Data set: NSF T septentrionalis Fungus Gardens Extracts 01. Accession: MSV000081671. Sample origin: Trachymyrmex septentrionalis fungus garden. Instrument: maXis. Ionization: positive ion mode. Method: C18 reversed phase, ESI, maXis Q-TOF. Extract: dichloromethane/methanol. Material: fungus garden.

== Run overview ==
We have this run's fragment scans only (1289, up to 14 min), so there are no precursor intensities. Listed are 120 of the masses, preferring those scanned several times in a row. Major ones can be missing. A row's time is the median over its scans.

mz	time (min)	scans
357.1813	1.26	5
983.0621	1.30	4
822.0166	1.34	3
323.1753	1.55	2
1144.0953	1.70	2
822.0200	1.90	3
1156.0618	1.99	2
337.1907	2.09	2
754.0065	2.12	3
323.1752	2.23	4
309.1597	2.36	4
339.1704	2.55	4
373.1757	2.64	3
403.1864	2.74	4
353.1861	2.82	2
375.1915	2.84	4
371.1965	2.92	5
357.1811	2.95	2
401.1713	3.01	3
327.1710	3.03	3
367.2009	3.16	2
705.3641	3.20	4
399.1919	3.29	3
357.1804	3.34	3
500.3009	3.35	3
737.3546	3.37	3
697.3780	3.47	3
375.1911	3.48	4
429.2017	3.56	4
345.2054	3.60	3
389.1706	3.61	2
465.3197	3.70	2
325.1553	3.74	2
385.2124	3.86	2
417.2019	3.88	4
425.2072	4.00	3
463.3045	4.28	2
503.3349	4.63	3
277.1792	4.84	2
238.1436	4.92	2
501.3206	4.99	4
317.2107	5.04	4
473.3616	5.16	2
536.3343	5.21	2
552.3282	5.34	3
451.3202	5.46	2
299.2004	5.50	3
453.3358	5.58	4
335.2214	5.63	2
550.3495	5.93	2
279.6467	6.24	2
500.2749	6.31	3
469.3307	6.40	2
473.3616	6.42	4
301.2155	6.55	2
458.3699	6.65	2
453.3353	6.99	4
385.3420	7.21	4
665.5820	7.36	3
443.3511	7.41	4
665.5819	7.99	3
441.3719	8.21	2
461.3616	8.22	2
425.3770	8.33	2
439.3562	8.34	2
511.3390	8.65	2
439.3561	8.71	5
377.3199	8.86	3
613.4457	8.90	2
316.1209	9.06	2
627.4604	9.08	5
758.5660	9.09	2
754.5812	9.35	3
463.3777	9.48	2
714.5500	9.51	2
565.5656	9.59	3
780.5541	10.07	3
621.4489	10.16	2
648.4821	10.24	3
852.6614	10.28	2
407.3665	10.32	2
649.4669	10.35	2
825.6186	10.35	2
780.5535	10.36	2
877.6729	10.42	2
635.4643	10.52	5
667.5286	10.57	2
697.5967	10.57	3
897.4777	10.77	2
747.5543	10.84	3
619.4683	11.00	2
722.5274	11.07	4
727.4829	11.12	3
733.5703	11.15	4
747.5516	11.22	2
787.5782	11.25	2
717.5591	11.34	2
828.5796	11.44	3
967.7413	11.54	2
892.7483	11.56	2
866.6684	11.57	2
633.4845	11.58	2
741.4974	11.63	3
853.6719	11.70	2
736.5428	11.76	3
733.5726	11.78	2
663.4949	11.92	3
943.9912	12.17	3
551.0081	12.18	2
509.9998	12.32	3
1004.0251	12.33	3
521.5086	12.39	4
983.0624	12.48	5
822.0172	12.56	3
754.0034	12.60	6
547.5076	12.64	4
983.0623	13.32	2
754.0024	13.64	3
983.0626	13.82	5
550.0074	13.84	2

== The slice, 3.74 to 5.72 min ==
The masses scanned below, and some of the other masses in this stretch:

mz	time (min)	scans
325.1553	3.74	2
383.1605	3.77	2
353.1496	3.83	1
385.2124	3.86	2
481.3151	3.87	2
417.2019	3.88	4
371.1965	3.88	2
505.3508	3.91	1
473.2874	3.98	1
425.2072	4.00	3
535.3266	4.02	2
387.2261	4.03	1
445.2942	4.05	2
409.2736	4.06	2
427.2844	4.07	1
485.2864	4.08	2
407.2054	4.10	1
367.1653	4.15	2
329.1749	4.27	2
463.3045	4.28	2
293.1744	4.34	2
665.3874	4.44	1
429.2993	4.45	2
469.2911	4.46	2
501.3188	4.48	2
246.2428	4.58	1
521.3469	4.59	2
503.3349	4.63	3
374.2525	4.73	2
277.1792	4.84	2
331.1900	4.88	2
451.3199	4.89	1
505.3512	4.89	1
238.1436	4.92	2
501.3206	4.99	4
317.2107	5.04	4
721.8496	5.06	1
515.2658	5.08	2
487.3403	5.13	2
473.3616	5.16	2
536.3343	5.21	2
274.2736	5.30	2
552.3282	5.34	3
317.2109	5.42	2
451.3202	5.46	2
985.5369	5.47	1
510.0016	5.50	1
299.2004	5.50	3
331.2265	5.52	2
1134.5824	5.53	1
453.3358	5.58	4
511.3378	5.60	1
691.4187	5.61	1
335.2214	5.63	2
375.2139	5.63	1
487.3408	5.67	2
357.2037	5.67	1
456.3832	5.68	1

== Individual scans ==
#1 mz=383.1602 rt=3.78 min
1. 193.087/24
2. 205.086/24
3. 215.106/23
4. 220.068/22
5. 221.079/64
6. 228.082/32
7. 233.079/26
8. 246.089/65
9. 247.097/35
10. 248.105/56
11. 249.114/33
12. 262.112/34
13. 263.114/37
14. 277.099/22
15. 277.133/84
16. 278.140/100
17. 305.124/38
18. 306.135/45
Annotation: Ion formula probably C21H23N2O5+.
Peaks: 306.135: C19H18N2O2+•; 305.124: C16H19NO5+•; 278.140: C18H18N2O+•; 277.133: C18H17N2O+; 263.114: C14H17NO4+•; 249.114: C17H15NO+•; 248.105: C14H16O4+•; 247.097: C14H15O4+; 246.089: C14H14O4+•; 215.106: C14H15O2+; 205.086: C12H13O3+; 193.087: C14H11N+•

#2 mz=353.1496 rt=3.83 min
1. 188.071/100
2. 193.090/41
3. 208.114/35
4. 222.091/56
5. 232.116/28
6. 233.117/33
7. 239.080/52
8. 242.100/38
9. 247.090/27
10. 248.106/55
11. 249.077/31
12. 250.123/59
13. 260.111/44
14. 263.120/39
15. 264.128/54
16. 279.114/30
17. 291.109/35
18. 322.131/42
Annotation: Ion formula probably C20H21N2O4+.

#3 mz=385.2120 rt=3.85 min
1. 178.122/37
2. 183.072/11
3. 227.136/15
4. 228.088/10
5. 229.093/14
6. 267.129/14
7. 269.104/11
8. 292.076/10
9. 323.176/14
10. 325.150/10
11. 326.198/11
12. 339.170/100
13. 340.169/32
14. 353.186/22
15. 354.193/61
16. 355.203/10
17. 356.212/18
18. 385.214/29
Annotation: Composition C22H29N2O4+; not identified further.
Peaks: 385.214: C22H29N2O4+ precursor; 355.203: C21H27N2O3+ loss of CH2O; 354.193: C21H26N2O3+•; 353.186: C21H25N2O3+ loss of CH4O; 339.170: C20H23N2O3+ loss of C2H6O; 326.198: C20H26N2O2+•; 323.176: C20H23N2O2+ loss of C2H6O2; 269.104: C16H15NO3+•; 178.122: C11H16NO+

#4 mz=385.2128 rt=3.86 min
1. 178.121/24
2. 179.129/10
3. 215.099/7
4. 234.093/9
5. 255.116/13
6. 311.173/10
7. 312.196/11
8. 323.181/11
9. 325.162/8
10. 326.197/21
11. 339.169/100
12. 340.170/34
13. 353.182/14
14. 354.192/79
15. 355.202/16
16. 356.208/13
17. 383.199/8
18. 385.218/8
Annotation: Composition C22H29N2O4+; not identified further.
Peaks: 356.208: C21H28N2O3+•; 355.202: C21H27N2O3+ loss of CH2O; 354.192: C21H26N2O3+•; 339.169: C20H23N2O3+ loss of C2H6O; 326.197: C20H26N2O2+•; 312.196: C20H26NO2+ loss of C2H3NO2; 255.116: C20H15+

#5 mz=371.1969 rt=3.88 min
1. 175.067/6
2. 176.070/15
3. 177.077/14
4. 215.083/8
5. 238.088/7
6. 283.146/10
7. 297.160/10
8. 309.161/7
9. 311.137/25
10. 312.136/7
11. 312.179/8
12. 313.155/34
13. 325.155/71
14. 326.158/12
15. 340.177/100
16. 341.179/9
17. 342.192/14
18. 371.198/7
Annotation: Likely formula C21H26N2O4 ([M+H]+, ion C21H27N2O4+).
Possible structures for C21H26N2O4 [M+H]+ (probability): Humantenirine, CC=C1CNC2CC3(C(=O)N(OC)c4cc(OC)ccc43)C3CC1C2CO3 (0.17); CC=C1CN(C)C2CC3(C(=O)N(OC)c4cc(O)ccc43)C3CC1C2CO3 (0.03); something else (0.80)
Peaks: 371.198: C21H27N2O4+ precursor; 342.192: C20H26N2O3+•; 340.177: C20H24N2O3+•; 325.155: C19H21N2O3+ loss of C2H6O; 313.155: C18H21N2O3+ loss of C3H6O; 309.161: C19H21N2O2+ loss of C2H6O2; 297.160: C18H21N2O2+ loss of C3H6O2; 176.070: C10H10NO2+

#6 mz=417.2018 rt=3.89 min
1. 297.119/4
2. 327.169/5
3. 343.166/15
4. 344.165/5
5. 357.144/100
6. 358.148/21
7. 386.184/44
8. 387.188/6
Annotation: Likely formula C22H28N2O6 ([M+H]+, ion C22H29N2O6+).
Possible structures for C22H28N2O6 [M+H]+ (probability): CCC1NC2CC3(C(=O)N(OC)c4cc(OC)ccc43)C3OCC2C1C3OC(C)=O (in silico) (0.11); CCC1(CO)NC2CC3(C(=O)N(OC)c4ccccc43)C3OCC2C1C3OC(C)=O (0.06); something else (0.83)
Peaks: 386.184: C21H26N2O5+•; 357.144: C19H21N2O5+ loss of C3H8O; 343.166: C19H23N2O4+ loss of C3H6O2; 327.169: C19H23N2O3+ loss of C3H6O3

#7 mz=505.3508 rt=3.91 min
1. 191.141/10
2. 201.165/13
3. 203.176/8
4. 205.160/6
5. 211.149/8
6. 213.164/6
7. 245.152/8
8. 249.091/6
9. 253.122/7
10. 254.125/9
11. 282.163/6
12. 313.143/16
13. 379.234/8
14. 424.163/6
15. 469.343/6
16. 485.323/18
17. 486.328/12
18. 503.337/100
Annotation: Ion formula probably C30H49O6+.

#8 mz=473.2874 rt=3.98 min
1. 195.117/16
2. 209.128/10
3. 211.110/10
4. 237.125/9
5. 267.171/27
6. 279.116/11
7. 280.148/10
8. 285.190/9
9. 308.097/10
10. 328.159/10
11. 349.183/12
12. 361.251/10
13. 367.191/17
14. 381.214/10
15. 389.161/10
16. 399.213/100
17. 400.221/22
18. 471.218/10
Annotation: Ion formula probably C26H42NaO6+.
Peaks: 400.221: C22H33NaO5+•; 399.213: C22H32NaO5+ loss of C4H10O; 267.171: C17H24NaO+; 237.125: C15H18NaO+; 211.110: C13H16NaO+; 195.117: C15H15+

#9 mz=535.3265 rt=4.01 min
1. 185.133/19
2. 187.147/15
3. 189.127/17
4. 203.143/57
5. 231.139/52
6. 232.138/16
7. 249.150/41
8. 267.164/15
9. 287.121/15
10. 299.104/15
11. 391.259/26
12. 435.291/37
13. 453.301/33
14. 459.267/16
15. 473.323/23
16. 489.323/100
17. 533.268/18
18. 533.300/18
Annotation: Ion formula probably C30H47O8+. A better scan would help confirm this.

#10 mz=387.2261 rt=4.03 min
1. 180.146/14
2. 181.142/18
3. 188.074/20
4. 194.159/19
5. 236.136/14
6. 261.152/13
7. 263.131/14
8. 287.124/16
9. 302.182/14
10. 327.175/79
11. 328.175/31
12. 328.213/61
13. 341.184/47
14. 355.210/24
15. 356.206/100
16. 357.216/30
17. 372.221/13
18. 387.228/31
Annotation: Ion formula probably C22H31N2O4+. A better scan would help confirm this.

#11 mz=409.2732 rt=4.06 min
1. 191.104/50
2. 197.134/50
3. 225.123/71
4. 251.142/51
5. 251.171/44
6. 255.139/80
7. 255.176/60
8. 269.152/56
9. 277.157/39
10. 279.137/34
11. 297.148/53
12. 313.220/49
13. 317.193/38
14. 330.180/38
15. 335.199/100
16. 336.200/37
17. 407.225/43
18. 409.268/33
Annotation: Ion formula probably C27H37O3+. Much of the strong signal is not assigned to this ion.

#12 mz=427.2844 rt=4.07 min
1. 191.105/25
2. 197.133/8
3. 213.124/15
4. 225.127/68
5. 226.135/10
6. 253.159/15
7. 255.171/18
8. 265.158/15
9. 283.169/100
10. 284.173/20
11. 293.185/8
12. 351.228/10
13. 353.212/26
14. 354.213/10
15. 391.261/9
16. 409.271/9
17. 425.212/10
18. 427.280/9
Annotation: Composition C27H39O4+; not identified further.
Peaks: 427.280: C27H39O4+ precursor; 391.261: C27H35O2+ loss of 2 H2O; 353.212: C23H29O3+ loss of C4H10O; 283.169: C19H23O2+; 265.158: C19H21O+; 253.159: C18H21O+; 225.127: C16H17O+; 197.133: C15H17+

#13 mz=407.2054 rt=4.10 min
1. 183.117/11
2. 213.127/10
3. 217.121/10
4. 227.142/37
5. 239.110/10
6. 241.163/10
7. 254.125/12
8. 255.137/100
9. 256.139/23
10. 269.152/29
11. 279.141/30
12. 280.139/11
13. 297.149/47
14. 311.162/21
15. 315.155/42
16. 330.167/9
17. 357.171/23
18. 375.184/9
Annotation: Composition C22H31O7+; not identified further.
Peaks: 357.171: C21H25O5+; 297.149: C19H21O3+; 269.152: C18H21O2+; 255.137: C17H19O2+; 227.142: C16H19O+; 217.121: C14H17O2+; 213.127: C15H17O+; 183.117: C14H15+

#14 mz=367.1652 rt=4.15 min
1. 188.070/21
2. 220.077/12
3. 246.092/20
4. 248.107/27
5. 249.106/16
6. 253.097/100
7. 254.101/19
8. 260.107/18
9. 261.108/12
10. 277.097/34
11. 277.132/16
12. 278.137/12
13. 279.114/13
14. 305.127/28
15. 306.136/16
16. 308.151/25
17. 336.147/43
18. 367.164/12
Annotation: Likely formula C21H22N2O4 ([M+H]+, ion C21H23N2O4+).
Peaks: 367.164: C21H23N2O4+ precursor; 336.147: C20H20N2O3+•; 308.151: C19H20N2O2+•; 306.136: C19H18N2O2+•; 305.127: C19H17N2O2+ loss of C2H6O2; 277.132: C15H19NO4+•; 277.097: C17H13N2O2+ loss of C4H10O2; 260.107: C18H14NO+; 253.097: C15H13N2O2+; 248.107: C17H14NO+; 246.092: C17H12NO+; 188.070: C11H10NO2+

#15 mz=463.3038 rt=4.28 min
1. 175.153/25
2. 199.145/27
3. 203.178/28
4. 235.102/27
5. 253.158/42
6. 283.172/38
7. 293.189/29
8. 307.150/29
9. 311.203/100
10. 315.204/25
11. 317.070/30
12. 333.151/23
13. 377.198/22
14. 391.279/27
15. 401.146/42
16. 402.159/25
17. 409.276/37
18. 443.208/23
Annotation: Ion formula probably C27H43O6+. Much of the strong signal is not assigned to this ion.

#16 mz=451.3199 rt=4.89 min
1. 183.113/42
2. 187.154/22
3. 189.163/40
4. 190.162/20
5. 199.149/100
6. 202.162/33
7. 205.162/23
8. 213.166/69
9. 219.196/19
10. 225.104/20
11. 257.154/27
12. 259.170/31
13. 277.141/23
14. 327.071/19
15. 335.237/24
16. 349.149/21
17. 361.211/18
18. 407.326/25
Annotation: Ion formula probably C30H43O3+. Much of the strong signal is not assigned to this ion.

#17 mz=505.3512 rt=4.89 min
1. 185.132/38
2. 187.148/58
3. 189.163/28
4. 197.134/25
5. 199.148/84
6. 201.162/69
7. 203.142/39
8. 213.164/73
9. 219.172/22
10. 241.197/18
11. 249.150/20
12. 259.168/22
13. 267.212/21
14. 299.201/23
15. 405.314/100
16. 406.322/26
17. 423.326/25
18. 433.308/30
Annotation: Likely formula C30H48O6 ([M+H]+, ion C30H49O6+).
Peaks: 433.308: C30H41O2+; 423.326: C29H43O2+; 406.322: C29H42O+•; 405.314: C29H41O+; 299.201: C20H27O2+; 259.168: C17H23O2+; 213.164: C16H21+; 203.142: C14H19O+; 199.148: C15H19+; 189.163: C14H21+; 187.148: C14H19+; 185.132: C14H17+

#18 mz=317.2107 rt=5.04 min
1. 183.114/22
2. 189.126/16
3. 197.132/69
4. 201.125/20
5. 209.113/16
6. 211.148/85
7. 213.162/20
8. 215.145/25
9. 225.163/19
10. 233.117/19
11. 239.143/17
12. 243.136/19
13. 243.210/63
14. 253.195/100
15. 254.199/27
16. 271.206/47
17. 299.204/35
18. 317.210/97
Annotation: Composition C20H29O3+; not identified further.
Peaks: 317.210: C20H29O3+ precursor; 271.206: C19H27O+ loss of CH2O2; 253.195: C19H25+ loss of CH2O2 + H2O; 243.210: C18H27+ loss of C2H2O3; 239.143: C17H19O+; 233.117: C14H17O3+ loss of C6H12; 225.163: C17H21+ loss of C3H8O3; 211.148: C16H19+; 197.132: C15H17+; 189.126: C13H17O+

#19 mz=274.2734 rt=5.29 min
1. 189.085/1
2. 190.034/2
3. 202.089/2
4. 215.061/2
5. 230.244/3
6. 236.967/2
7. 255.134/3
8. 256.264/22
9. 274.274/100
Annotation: Composition C16H36NO2+; not identified further.
Peaks: 274.274: C16H36NO2+ precursor; 256.264: C16H34NO+ loss of H2O

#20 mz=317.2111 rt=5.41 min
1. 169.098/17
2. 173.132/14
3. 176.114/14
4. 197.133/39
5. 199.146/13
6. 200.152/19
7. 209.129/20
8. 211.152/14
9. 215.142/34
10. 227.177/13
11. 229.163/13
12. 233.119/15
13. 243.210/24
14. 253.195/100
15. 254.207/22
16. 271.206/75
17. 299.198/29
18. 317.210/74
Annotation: Composition C20H29O3+; not identified further.
Peaks: 317.210: C20H29O3+ precursor; 271.206: C19H27O+ loss of CH2O2; 253.195: C19H25+ loss of CH2O2 + H2O; 243.210: C18H27+ loss of C2H2O3; 215.142: C15H19O+; 197.133: C15H17+; 173.132: C13H17+

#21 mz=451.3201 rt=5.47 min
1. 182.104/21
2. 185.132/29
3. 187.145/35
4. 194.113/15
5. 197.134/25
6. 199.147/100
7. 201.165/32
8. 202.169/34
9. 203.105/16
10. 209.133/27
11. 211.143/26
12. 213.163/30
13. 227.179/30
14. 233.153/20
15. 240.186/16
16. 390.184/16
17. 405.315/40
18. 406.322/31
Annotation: Composition C30H43O3+; not identified further.

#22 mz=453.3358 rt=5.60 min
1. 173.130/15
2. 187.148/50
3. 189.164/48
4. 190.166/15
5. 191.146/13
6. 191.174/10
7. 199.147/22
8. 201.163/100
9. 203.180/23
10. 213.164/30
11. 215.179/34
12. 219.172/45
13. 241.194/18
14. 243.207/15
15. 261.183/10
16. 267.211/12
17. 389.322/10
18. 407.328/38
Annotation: Composition C30H45O3+; not identified further.
Peaks: 267.211: C20H27+; 215.179: C16H23+; 213.164: C16H21+; 203.180: C15H23+; 201.163: C15H21+; 189.164: C14H21+; 187.148: C14H19+

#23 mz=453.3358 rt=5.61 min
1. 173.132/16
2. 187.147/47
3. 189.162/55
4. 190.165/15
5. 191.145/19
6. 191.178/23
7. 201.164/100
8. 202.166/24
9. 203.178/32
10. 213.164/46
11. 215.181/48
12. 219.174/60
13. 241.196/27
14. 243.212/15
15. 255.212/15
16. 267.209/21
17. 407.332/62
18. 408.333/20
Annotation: Composition C30H45O3+; not identified further.
Peaks: 407.332: C29H43O+ loss of CH2O2; 241.196: C18H25+; 219.174: C15H23O+; 213.164: C16H21+; 203.178: C15H23+; 201.164: C15H21+; 187.147: C14H19+; 173.132: C13H17+

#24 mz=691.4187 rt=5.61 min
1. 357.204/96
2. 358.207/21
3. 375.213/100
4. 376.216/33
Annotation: Composition C40H60NaO8+; not identified further.
Peaks: 375.213: C20H32NaO5+; 357.204: C20H30NaO4+

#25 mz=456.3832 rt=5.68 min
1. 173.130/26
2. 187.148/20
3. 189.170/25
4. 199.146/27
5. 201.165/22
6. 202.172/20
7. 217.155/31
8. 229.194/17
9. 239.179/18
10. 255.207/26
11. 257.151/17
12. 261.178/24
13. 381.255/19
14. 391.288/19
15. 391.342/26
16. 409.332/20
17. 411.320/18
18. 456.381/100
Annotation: Ion formula probably C30H50NO2+. Much of the strong signal is not assigned to this ion.

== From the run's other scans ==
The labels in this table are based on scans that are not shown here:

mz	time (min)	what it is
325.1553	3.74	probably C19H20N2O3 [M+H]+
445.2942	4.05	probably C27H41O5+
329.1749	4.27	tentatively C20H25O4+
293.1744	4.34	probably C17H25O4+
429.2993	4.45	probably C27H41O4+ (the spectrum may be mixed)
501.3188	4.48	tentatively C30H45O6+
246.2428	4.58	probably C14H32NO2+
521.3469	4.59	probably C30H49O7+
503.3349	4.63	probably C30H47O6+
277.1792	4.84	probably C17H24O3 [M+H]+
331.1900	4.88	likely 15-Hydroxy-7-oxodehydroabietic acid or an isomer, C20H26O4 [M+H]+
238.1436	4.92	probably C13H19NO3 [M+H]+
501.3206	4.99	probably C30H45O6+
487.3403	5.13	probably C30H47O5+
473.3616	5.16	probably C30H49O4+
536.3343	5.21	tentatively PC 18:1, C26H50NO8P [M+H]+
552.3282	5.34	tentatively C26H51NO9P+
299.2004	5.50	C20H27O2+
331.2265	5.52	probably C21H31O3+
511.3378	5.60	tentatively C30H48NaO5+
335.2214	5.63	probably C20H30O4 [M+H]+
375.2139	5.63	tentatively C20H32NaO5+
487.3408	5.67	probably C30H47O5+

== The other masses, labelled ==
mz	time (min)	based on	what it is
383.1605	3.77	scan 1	tentatively C21H23N2O5+
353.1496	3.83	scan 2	tentatively C20H21N2O4+
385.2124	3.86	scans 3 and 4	C22H29N2O4+
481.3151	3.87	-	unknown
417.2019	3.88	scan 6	probably C22H28N2O6 [M+H]+
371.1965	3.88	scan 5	probably C21H26N2O4 [M+H]+
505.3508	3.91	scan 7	tentatively C30H49O6+
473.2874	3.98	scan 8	tentatively C26H42NaO6+
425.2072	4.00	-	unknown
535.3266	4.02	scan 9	tentatively C30H47O8+
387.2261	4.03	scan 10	tentatively C22H31N2O4+
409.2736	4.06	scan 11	tentatively C27H37O3+ (the spectrum may be mixed)
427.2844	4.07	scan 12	C27H39O4+
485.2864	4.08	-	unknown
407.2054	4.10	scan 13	C22H31O7+
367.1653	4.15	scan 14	probably C21H22N2O4 [M+H]+
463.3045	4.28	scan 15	tentatively C27H43O6+ (the spectrum may be mixed)
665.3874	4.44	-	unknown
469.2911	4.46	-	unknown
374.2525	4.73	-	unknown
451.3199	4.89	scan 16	tentatively C30H43O3+ (the spectrum may be mixed)
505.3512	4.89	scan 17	probably C30H48O6 [M+H]+
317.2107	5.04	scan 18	C20H29O3+
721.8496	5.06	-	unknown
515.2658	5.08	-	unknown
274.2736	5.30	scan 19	C16H36NO2+
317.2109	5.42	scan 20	C20H29O3+
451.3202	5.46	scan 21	probably C30H43O3+
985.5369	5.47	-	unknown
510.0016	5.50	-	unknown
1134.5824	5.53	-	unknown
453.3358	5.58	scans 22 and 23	C30H45O3+
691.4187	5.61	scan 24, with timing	probably [2M+Na]+ of the molecule that gives 335.2214 (C20H30O4)
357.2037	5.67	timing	probably [M+Na]+ of the molecule that gives 335.2214 (C20H30O4)
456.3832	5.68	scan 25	tentatively C30H50NO2+ (the spectrum may be mixed)

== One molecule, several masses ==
- At 5.63 min, 3 masses probably come from one molecule, C20H30O4: 335.2214 [M+H]+, 357.2037 [M+Na]+ and 691.4187 [2M+Na]+.